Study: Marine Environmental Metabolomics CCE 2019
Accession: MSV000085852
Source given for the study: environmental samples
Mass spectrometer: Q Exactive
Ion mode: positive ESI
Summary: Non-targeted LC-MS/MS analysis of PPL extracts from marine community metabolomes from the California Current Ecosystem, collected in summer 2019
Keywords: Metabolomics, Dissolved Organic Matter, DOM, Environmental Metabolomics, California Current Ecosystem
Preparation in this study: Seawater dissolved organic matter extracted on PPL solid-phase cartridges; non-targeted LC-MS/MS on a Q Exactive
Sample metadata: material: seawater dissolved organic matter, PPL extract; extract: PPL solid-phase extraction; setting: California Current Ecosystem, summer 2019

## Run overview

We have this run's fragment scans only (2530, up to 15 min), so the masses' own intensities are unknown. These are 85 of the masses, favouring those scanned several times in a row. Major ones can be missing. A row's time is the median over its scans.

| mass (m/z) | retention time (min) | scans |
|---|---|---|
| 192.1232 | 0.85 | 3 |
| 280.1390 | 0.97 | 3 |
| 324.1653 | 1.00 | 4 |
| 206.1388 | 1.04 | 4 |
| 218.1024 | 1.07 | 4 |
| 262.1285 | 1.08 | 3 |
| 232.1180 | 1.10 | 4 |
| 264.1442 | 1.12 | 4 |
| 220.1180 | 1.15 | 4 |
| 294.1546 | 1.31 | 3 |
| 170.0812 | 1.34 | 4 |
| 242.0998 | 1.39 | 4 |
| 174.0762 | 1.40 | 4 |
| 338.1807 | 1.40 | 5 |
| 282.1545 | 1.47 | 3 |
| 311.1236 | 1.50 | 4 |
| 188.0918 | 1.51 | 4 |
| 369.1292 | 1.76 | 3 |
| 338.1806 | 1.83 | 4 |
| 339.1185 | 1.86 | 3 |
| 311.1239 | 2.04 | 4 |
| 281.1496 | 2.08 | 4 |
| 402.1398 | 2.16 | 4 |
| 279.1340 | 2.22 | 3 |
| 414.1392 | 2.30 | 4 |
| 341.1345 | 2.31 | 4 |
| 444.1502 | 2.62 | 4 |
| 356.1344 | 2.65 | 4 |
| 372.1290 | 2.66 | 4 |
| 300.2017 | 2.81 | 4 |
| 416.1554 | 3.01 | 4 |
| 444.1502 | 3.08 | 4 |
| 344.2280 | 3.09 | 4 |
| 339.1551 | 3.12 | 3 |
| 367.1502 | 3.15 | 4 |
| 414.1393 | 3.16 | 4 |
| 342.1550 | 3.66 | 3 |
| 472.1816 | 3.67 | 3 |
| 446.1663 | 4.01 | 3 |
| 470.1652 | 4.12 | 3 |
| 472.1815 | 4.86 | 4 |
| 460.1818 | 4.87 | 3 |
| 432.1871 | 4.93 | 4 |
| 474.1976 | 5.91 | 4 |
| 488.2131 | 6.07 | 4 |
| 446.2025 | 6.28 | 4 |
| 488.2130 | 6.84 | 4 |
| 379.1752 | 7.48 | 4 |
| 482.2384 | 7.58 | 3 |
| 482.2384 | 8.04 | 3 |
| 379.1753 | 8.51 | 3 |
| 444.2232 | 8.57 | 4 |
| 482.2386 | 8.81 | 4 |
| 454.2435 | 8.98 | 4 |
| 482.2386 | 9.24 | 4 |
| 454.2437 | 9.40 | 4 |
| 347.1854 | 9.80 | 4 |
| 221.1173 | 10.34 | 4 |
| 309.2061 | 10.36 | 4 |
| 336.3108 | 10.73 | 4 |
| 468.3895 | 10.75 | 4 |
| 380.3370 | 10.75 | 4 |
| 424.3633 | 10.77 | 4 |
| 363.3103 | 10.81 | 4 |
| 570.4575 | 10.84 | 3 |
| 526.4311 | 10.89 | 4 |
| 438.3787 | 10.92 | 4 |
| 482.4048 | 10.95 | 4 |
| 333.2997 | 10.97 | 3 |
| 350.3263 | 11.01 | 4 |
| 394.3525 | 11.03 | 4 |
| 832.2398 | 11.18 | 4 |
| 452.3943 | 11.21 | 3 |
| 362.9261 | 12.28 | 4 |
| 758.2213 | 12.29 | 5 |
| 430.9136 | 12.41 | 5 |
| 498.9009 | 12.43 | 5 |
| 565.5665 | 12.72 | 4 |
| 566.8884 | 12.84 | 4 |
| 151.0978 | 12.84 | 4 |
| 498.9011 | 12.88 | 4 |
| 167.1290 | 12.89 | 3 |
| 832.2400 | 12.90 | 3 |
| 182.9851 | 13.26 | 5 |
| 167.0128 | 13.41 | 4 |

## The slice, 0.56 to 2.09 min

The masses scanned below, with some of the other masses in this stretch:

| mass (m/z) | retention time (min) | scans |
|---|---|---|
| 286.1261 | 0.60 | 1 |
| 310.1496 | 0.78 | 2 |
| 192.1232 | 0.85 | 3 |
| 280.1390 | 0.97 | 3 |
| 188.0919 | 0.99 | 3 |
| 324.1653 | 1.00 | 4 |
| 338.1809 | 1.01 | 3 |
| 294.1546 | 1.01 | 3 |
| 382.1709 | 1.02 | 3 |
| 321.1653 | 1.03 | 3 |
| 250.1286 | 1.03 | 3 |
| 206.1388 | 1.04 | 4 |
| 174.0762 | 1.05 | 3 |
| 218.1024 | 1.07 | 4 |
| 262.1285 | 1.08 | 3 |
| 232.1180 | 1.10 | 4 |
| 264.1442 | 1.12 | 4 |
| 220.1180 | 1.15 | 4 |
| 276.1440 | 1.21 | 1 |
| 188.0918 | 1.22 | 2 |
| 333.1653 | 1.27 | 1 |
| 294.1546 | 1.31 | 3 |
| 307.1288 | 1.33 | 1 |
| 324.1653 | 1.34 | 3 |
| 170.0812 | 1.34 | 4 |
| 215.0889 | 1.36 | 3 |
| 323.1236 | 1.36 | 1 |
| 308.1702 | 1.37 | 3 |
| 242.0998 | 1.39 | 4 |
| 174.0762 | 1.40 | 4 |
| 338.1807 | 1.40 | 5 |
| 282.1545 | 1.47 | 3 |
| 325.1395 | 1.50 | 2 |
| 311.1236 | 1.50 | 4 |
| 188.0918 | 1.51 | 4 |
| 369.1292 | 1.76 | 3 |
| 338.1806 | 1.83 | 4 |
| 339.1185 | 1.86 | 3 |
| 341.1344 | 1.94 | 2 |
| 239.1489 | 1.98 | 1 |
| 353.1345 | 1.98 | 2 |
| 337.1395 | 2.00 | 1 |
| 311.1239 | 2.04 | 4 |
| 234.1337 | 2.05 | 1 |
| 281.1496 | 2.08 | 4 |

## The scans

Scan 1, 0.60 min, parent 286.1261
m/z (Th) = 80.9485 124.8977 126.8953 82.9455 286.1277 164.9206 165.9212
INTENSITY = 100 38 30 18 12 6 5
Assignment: Tentative composition C11H21NNaO6+. This ion alone may not settle the call. Much of the strong signal is not assigned to this ion.

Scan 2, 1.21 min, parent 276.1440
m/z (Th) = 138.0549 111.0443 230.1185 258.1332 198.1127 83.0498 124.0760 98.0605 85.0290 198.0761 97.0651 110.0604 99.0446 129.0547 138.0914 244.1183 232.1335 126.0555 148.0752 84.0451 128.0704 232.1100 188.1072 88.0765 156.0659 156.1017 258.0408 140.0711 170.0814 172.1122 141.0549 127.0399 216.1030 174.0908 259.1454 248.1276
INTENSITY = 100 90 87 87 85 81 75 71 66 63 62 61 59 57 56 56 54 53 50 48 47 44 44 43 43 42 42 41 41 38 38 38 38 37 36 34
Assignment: Tentative composition C12H22NO6+.
Fragment ions: 83.0498 C5H7O+ | 84.0451 C4H6NO+ | 85.0290 C4H5O2+ | 88.0765 C4H10NO+ | 97.0651 C6H9O+ | 98.0605 C5H8NO+ | 99.0446 C5H7O2+ | 110.0604 C6H8NO+ | 111.0443 C6H7O2+ | 124.0760 C7H10NO+ | 126.0555 C6H8NO2+ | 127.0399 C6H7O3+ | 128.0704 C6H10NO2+ | 129.0547 C6H9O3+ | 138.0549 C7H8NO2+ | 138.0914 C8H12NO+ | 140.0711 C7H10NO2+ | 141.0549 C7H9O3+ | 156.0659 C7H10NO3+ | 156.1017 C8H14NO2+ | 170.0814 C8H12NO3+ | 198.0761 C9H12NO4+ | 198.1127 C10H16NO3+ | 244.1183 C11H18NO5+
Possible structures (probability): C1OC1COC1COC2C(OCC3CO3)COC12 as [M+NH4]+ 0.08 | CCCOCC12COC(O1)C(NC(C)=O)C(O)C2O as [M+H]+ 0.07 | CC(=O)NC1C2OCC(COC(C)C)(O2)C(O)C1O as [M+H]+ 0.04 | not listed 0.81

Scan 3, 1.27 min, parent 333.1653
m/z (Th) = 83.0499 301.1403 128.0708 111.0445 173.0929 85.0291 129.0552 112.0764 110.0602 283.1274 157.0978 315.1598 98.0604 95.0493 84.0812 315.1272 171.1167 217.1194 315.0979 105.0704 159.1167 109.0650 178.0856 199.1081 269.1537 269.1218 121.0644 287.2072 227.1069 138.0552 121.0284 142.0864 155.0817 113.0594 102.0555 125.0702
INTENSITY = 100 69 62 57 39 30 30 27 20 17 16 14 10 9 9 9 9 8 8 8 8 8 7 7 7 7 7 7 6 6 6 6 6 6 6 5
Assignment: Likely formula C14H24N2O7 ([M+H]+, ion C14H25N2O7+).
Fragment ions: 83.0499 C5H7O+ | 84.0812 C5H10N+ | 85.0291 C4H5O2+ | 95.0493 C6H7O+ | 98.0604 C5H8NO+ | 102.0555 C4H8NO2+ | 105.0704 C8H9+ | 109.0650 C7H9O+ | 110.0602 C6H8NO+ | 111.0445 C6H7O2+ | 112.0764 C6H10NO+ | 113.0594 C6H9O2+ | 121.0284 C7H5O2+ | 121.0644 C8H9O+ | 128.0708 C6H10NO2+ | 129.0552 C6H9O3+ | 138.0552 C7H8NO2+ | 142.0864 C7H12NO2+ | 155.0817 C7H11N2O2+ | 157.0978 C7H13N2O2+ | 159.1167 C12H15+ | 171.1167 C13H15+ | 173.0929 C7H13N2O3+ | 199.1081 C9H15N2O3+ | 217.1194 C9H17N2O4+ | 301.1403 C13H21N2O6+

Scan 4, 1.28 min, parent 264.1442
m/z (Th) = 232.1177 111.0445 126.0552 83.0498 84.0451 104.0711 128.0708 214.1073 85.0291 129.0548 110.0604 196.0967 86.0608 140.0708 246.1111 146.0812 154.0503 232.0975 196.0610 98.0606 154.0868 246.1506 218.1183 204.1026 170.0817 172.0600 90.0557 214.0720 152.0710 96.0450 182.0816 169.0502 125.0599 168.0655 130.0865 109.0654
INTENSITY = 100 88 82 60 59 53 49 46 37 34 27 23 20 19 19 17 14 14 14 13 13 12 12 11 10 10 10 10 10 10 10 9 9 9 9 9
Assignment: Likely formula C11H21NO6 ([M+H]+, ion C11H22NO6+). Likely class: Organooxygen compounds.
Fragment ions: 83.0498 C5H7O+ | 84.0451 C4H6NO+ | 85.0291 C4H5O2+ | 86.0608 C4H8NO+ | 90.0557 C3H8NO2+ | 96.0450 C5H6NO+ | 98.0606 C5H8NO+ | 104.0711 C4H10NO2+ | 109.0654 C7H9O+ | 110.0604 C6H8NO+ | 111.0445 C6H7O2+ | 125.0599 C7H9O2+ | 126.0552 C6H8NO2+ | 128.0708 C6H10NO2+ | 129.0548 C6H9O3+ | 130.0865 C6H12NO2+ | 140.0708 C7H10NO2+ | 146.0812 C6H12NO3+ | 152.0710 C8H10NO2+ | 154.0868 C8H12NO2+ | 168.0655 C8H10NO3+ | 169.0502 C8H9O4+ | 170.0817 C8H12NO3+ | 182.0816 C9H12NO3+ | 196.0967 C10H14NO3+ | 214.1073 C10H16NO4+

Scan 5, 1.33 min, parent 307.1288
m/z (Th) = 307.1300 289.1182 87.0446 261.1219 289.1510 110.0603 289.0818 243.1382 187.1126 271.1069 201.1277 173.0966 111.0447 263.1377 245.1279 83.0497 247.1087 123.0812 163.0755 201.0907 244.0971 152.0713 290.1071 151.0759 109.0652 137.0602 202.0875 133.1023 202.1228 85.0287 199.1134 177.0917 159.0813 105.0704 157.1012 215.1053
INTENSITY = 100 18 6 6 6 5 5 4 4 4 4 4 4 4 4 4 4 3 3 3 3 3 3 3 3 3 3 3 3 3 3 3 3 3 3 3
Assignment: Tentative composition C15H19N2O5+.
Fragment ions: 83.0497 C5H7O+ | 85.0287 C4H5O2+ | 87.0446 C4H7O2+ | 105.0704 C8H9+ | 109.0652 C7H9O+ | 110.0603 C6H8NO+ | 111.0447 C6H7O2+ | 123.0812 C8H11O+ | 133.1023 C10H13+ | 137.0602 C8H9O2+ | 151.0759 C9H11O2+ | 152.0713 C8H10NO2+ | 157.1012 C12H13+ | 159.0813 C11H11O+ | 163.0755 C10H11O2+ | 173.0966 C12H13O+ | 177.0917 C11H13O2+ | 187.1126 C13H15O+ | 199.1134 C14H15O+ | 201.1277 C14H17O+ | 202.0875 C12H12NO2+ | 202.1228 C13H16NO+ | 244.0971 C14H14NO3+ | 247.1087 C13H15N2O3+ | 289.1182 C15H17N2O4+ | 307.1300 C15H19N2O5+ (precursor)

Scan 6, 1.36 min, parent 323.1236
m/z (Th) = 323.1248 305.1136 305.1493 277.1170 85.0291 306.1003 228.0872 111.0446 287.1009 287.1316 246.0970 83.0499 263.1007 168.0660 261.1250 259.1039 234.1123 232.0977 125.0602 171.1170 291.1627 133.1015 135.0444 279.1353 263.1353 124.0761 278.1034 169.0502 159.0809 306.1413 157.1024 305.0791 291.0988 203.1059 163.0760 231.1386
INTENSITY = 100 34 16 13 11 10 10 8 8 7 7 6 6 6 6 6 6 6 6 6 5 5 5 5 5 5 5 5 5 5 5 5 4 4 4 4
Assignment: Likely formula C15H18N2O6 ([M+H]+, ion C15H19N2O6+).
Fragment ions: 83.0499 C5H7O+ | 85.0291 C4H5O2+ | 111.0446 C6H7O2+ | 124.0761 C7H10NO+ | 125.0602 C7H9O2+ | 133.1015 C10H13+ | 135.0444 C8H7O2+ | 157.1024 C12H13+ | 159.0809 C11H11O+ | 163.0760 C10H11O2+ | 168.0660 C8H10NO3+ | 169.0502 C8H9O4+ | 171.1170 C13H15+ | 228.0872 C10H14NO5+ | 232.0977 C13H14NO3+ | 261.1250 C14H17N2O3+ | 278.1034 C14H16NO5+ | 279.1353 C14H19N2O4+ | 291.0988 C14H15N2O5+ | 305.1136 C15H17N2O5+ | 323.1248 C15H19N2O6+ (precursor)

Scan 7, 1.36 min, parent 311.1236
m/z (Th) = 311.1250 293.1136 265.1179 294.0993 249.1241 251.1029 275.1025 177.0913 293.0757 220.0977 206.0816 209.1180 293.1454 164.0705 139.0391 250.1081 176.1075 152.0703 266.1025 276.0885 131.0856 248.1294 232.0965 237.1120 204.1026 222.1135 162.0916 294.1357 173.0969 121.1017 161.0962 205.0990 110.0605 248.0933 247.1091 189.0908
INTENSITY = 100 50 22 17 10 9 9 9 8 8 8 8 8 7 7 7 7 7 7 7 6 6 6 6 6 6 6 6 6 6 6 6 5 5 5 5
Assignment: Likely formula C14H18N2O6 ([M+H]+, ion C14H19N2O6+).
Fragment ions: 110.0605 C6H8NO+ | 121.1017 C9H13+ | 131.0856 C10H11+ | 139.0391 C7H7O3+ | 152.0703 C8H10NO2+ | 161.0962 C11H13O+ | 162.0916 C10H12NO+ | 164.0705 C9H10NO2+ | 173.0969 C12H13O+ | 176.1075 C11H14NO+ | 177.0913 C11H13O2+ | 189.0908 C12H13O2+ | 204.1026 C12H14NO2+ | 206.0816 C11H12NO3+ | 209.1180 C12H17O3+ | 220.0977 C12H14NO3+ | 222.1135 C12H16NO3+ | 247.1091 C13H15N2O3+ | 248.0933 C13H14NO4+ | 249.1241 C13H17N2O3+ | 250.1081 C13H16NO4+ | 251.1029 C12H15N2O4+ | 266.1025 C13H16NO5+ | 276.0885 C14H14NO5+ | 293.1136 C14H17N2O5+ | 294.0993 C14H16NO6+ | 311.1250 C14H19N2O6+ (precursor)

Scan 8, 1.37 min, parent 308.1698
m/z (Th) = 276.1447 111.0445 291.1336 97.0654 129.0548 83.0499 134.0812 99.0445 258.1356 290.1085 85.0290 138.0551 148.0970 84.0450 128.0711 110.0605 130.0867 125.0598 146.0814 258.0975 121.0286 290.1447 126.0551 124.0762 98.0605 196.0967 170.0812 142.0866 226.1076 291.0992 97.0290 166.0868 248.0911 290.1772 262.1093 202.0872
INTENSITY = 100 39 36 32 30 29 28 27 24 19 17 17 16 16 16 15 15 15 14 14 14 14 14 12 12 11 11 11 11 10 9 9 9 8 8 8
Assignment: Likely formula C13H25NO7 ([M+H]+, ion C13H26NO7+). This scan alone may not settle the call.
Fragment ions: 83.0499 C5H7O+ | 84.0450 C4H6NO+ | 85.0290 C4H5O2+ | 97.0290 C5H5O2+ | 97.0654 C6H9O+ | 98.0605 C5H8NO+ | 99.0445 C5H7O2+ | 110.0605 C6H8NO+ | 111.0445 C6H7O2+ | 121.0286 C7H5O2+ | 124.0762 C7H10NO+ | 125.0598 C7H9O2+ | 126.0551 C6H8NO2+ | 128.0711 C6H10NO2+ | 129.0548 C6H9O3+ | 130.0867 C6H12NO2+ | 134.0812 C5H12NO3+ | 138.0551 C7H8NO2+ | 142.0866 C7H12NO2+ | 146.0814 C6H12NO3+ | 148.0970 C6H14NO3+ | 166.0868 C9H12NO2+ | 196.0967 C10H14NO3+ | 226.1076 C11H16NO4+ | 258.1356 C12H20NO5+ | 276.1447 C12H22NO6+

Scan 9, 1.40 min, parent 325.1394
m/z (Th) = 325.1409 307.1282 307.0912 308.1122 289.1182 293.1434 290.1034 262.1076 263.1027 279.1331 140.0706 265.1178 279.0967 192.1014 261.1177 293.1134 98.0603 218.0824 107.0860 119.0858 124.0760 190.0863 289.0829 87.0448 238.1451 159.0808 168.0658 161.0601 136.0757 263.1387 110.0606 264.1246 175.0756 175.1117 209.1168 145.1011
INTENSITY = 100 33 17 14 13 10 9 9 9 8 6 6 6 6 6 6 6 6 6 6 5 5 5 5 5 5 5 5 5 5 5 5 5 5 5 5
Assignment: Ion formula C15H21N2O6+; adduct and structure open. This scan alone may not settle the call.

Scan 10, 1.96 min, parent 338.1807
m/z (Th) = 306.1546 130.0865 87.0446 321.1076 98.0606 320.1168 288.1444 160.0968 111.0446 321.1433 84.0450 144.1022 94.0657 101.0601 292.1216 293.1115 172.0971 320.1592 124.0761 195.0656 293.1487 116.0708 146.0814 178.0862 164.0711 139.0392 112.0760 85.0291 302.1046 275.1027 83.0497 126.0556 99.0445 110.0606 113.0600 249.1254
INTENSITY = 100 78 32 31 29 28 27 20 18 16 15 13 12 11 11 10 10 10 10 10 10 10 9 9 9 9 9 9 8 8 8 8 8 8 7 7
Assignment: Likely formula C14H27NO8 ([M+H]+, ion C14H28NO8+).
Fragment ions: 83.0497 C5H7O+ | 84.0450 C4H6NO+ | 85.0291 C4H5O2+ | 87.0446 C4H7O2+ | 94.0657 C6H8N+ | 98.0606 C5H8NO+ | 99.0445 C5H7O2+ | 101.0601 C5H9O2+ | 110.0606 C6H8NO+ | 111.0446 C6H7O2+ | 112.0760 C6H10NO+ | 113.0600 C6H9O2+ | 116.0708 C5H10NO2+ | 124.0761 C7H10NO+ | 126.0556 C6H8NO2+ | 130.0865 C6H12NO2+ | 139.0392 C7H7O3+ | 144.1022 C7H14NO2+ | 146.0814 C6H12NO3+ | 160.0968 C7H14NO3+ | 164.0711 C9H10NO2+ | 172.0971 C8H14NO3+ | 178.0862 C10H12NO2+ | 288.1444 C13H22NO6+

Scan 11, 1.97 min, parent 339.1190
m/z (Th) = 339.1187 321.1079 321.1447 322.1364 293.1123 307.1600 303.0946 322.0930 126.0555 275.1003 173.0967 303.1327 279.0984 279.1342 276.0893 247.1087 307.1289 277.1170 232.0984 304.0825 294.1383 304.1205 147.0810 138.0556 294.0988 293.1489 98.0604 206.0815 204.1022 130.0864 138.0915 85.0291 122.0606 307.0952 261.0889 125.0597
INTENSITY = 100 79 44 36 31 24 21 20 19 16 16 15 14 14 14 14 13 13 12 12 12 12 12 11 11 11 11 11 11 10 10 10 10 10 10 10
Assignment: Tentative composition C15H19N2O7+.
Fragment ions: 85.0291 C4H5O2+ | 98.0604 C5H8NO+ | 122.0606 C7H8NO+ | 125.0597 C7H9O2+ | 126.0555 C6H8NO2+ | 130.0864 C6H12NO2+ | 138.0556 C7H8NO2+ | 138.0915 C8H12NO+ | 147.0810 C10H11O+ | 173.0967 C12H13O+ | 204.1022 C12H14NO2+ | 206.0815 C11H12NO3+ | 232.0984 C13H14NO3+ | 247.1087 C13H15N2O3+ | 261.0889 C13H13N2O4+ | 275.1003 C11H17NO7+• | 279.0984 C13H15N2O5+ | 294.0988 C14H16NO6+ | 304.0825 C15H14NO6+ | 322.0930 C15H16NO7+ | 339.1187 C15H19N2O7+ (precursor)

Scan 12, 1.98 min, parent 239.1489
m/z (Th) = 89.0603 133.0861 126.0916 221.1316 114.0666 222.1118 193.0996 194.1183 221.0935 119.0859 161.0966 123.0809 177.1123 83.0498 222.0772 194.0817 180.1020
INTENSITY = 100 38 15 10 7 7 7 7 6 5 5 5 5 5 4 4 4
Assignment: By mass alone: 126.0916 C7H12NO+, 114.0666 C4H8N3O+, 89.0603 C4H9O2+.

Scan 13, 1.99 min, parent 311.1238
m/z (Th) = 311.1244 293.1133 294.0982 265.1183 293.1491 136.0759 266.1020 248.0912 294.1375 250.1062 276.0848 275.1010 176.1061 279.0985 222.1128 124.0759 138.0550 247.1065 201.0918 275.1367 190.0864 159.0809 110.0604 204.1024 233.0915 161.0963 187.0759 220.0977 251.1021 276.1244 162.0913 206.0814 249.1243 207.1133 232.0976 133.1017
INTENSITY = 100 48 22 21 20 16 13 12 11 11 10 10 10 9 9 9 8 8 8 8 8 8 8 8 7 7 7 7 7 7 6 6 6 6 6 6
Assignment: Likely formula C14H18N2O6 ([M+H]+, ion C14H19N2O6+).
Fragment ions: 110.0604 C6H8NO+ | 124.0759 C7H10NO+ | 133.1017 C10H13+ | 136.0759 C8H10NO+ | 138.0550 C7H8NO2+ | 159.0809 C11H11O+ | 161.0963 C11H13O+ | 162.0913 C10H12NO+ | 187.0759 C12H11O2+ | 190.0864 C11H12NO2+ | 201.0918 C13H13O2+ | 204.1024 C12H14NO2+ | 206.0814 C11H12NO3+ | 207.1133 C11H15N2O2+ | 220.0977 C12H14NO3+ | 222.1128 C12H16NO3+ | 232.0976 C13H14NO3+ | 249.1243 C13H17N2O3+ | 265.1183 C13H17N2O4+ | 279.0985 C13H15N2O5+ | 293.1133 C14H17N2O5+ | 294.0982 C14H16NO6+ | 311.1244 C14H19N2O6+ (precursor)

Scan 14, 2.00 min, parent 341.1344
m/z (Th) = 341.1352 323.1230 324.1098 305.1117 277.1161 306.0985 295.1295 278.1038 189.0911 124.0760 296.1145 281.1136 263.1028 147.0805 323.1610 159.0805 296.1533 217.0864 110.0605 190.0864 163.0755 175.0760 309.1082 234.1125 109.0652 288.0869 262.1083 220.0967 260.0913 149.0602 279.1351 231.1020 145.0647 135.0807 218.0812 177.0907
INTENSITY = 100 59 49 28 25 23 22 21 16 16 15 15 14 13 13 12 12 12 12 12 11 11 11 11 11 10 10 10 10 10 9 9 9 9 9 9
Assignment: Tentative composition C15H21N2O7+.
Fragment ions: 109.0652 C7H9O+ | 110.0605 C6H8NO+ | 124.0760 C7H10NO+ | 135.0807 C9H11O+ | 145.0647 C10H9O+ | 147.0805 C10H11O+ | 149.0602 C9H9O2+ | 159.0805 C11H11O+ | 163.0755 C10H11O2+ | 175.0760 C11H11O2+ | 177.0907 C11H13O2+ | 189.0911 C12H13O2+ | 190.0864 C11H12NO2+ | 217.0864 C13H13O3+ | 218.0812 C12H12NO3+ | 220.0967 C12H14NO3+ | 231.1020 C14H15O3+ | 234.1125 C13H16NO3+ | 262.1083 C14H16NO4+ | 263.1028 C13H15N2O4+ | 278.1038 C14H16NO5+ | 279.1351 C14H19N2O4+ | 281.1136 C13H17N2O5+ | 288.0869 C15H14NO5+ | 295.1295 C14H19N2O5+ | 296.1145 C14H18NO6+ | 306.0985 C15H16NO6+ | 309.1082 C14H17N2O6+ | 324.1098 C15H18NO7+ | 341.1352 C15H21N2O7+ (precursor)

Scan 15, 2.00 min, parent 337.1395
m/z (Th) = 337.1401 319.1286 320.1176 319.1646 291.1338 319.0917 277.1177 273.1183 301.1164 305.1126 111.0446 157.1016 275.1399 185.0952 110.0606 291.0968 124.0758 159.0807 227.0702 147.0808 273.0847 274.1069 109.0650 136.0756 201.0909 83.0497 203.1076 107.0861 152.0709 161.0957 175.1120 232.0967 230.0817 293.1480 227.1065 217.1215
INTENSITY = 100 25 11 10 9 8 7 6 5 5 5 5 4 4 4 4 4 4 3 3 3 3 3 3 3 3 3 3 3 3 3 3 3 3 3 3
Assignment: Tentative composition C16H21N2O6+. This scan alone may not settle the call.

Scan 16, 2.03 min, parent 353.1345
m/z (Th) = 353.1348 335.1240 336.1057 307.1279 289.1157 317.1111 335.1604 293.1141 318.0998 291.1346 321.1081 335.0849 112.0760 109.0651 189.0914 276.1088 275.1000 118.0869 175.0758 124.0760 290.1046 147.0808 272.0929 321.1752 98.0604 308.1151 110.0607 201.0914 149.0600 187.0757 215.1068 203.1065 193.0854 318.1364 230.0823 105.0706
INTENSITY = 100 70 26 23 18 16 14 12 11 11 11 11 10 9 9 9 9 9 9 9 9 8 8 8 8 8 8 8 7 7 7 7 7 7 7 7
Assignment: Tentative composition C16H21N2O7+.
Fragment ions: 98.0604 C5H8NO+ | 105.0706 C8H9+ | 109.0651 C7H9O+ | 110.0607 C6H8NO+ | 112.0760 C6H10NO+ | 118.0869 C5H12NO2+ | 124.0760 C7H10NO+ | 147.0808 C10H11O+ | 149.0600 C9H9O2+ | 175.0758 C11H11O2+ | 187.0757 C12H11O2+ | 189.0914 C12H13O2+ | 201.0914 C13H13O2+ | 203.1065 C13H15O2+ | 215.1068 C14H15O2+ | 230.0823 C13H12NO3+ | 272.0929 C15H14NO4+ | 275.1000 C11H17NO7+• | 276.1088 C11H18NO7+ | 289.1157 C12H19NO7+• | 290.1046 C15H16NO5+ | 291.1346 C15H19N2O4+ | 293.1141 C14H17N2O5+ | 308.1151 C15H18NO6+ | 318.0998 C16H16NO6+ | 321.1081 C15H17N2O6+ | 335.1240 C16H19N2O6+ | 353.1348 C16H21N2O7+ (precursor)

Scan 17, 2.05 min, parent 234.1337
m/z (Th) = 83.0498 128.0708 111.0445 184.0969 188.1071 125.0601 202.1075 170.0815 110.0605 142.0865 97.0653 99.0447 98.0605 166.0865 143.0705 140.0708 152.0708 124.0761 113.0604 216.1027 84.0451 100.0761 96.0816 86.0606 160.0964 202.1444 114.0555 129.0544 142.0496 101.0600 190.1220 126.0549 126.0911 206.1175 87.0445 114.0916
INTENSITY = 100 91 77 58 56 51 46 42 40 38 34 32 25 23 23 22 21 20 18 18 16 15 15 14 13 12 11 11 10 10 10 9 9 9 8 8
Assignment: Tentatively N-(4-hydroxy-2,5-dimethoxy-6-methyloxan-3-yl)acetamide, COC1OC(C)C(OC)C(O)C1NC(C)=O or a related isomer (C10H19NO5, [M+H]+). Likely class: Organooxygen compounds.
Fragment ions: 83.0498 C5H7O+ | 84.0451 C4H6NO+ | 86.0606 C4H8NO+ | 87.0445 C4H7O2+ | 96.0816 C6H10N+ | 97.0653 C6H9O+ | 98.0605 C5H8NO+ | 99.0447 C5H7O2+ | 100.0761 C5H10NO+ | 101.0600 C5H9O2+ | 110.0605 C6H8NO+ | 111.0445 C6H7O2+ | 113.0604 C6H9O2+ | 114.0555 C5H8NO2+ | 114.0916 C6H12NO+ | 124.0761 C7H10NO+ | 125.0601 C7H9O2+ | 126.0549 C6H8NO2+ | 126.0911 C7H12NO+ | 128.0708 C6H10NO2+ | 129.0544 C6H9O3+ | 140.0708 C7H10NO2+ | 142.0865 C7H12NO2+ | 143.0705 C7H11O3+ | 152.0708 C8H10NO2+ | 166.0865 C9H12NO2+ | 170.0815 C8H12NO3+ | 184.0969 C9H14NO3+ | 202.1075 C9H16NO4+

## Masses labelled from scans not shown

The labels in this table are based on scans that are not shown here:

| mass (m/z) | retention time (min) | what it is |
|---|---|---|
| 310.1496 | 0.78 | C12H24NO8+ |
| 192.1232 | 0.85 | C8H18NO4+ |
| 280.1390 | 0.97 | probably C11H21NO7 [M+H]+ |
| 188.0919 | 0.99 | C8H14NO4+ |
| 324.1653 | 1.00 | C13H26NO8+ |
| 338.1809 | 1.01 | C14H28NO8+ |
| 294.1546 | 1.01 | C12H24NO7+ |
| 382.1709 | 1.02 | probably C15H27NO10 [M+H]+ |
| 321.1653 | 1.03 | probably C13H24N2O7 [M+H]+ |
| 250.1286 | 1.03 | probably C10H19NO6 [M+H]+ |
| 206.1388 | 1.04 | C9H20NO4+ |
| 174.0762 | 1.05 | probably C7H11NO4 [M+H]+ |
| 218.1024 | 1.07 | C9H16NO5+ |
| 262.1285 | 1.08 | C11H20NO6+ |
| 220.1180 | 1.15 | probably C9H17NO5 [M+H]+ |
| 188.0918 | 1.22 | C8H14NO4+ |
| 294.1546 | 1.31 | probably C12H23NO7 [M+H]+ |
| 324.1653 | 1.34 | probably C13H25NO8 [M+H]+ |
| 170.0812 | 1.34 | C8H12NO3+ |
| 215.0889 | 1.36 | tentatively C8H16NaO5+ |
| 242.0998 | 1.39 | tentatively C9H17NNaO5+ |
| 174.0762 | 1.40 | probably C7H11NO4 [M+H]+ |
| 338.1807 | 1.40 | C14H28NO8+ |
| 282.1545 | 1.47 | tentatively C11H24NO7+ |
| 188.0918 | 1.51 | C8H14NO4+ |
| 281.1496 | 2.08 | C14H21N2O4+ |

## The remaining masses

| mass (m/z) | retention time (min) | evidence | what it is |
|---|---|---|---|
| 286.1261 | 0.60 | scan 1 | tentatively C11H21NNaO6+ (the spectrum may be mixed) |
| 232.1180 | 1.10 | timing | probably [M+H-H2O]+ of the molecule that gives 250.1286 (C10H19NO6) |
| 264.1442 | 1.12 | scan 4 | probably C11H21NO6 [M+H]+ |
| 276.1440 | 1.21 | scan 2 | tentatively C12H22NO6+ |
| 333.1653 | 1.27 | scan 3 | probably C14H24N2O7 [M+H]+ |
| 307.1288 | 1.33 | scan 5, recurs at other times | tentatively C15H19N2O5+ (perhaps background, or a peak's tail) |
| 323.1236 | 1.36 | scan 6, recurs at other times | probably C15H18N2O6 [M+H]+ (perhaps background, or a peak's tail) |
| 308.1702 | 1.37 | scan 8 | probably C13H25NO7 [M+H]+ |
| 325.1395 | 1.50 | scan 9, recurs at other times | probably C15H21N2O6+ (perhaps background, or a peak's tail) |
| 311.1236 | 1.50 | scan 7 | probably C14H18N2O6 [M+H]+ |
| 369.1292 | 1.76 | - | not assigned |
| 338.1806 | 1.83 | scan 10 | probably C14H27NO8 [M+H]+ |
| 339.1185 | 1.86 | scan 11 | tentatively C15H19N2O7+ |
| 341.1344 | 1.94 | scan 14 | tentatively C15H21N2O7+ |
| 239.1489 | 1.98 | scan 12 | not assigned |
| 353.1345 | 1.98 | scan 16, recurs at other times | tentatively C16H21N2O7+ (perhaps background, or a peak's tail) |
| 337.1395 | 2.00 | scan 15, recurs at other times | tentatively C16H21N2O6+ (perhaps background, or a peak's tail) |
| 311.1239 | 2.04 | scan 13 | probably C14H18N2O6 [M+H]+ |
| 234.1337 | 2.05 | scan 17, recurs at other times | tentatively N-(4-hydroxy-2,5-dimethoxy-6-methyloxan-3-yl)acetamide or an isomer, C10H19NO5 [M+H]+ (perhaps background, or a peak's tail) |

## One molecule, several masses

- At 1.03 min, 2 masses probably come from one molecule, C10H19NO6: 250.1286 [M+H]+ and 232.1180 [M+H-H2O]+.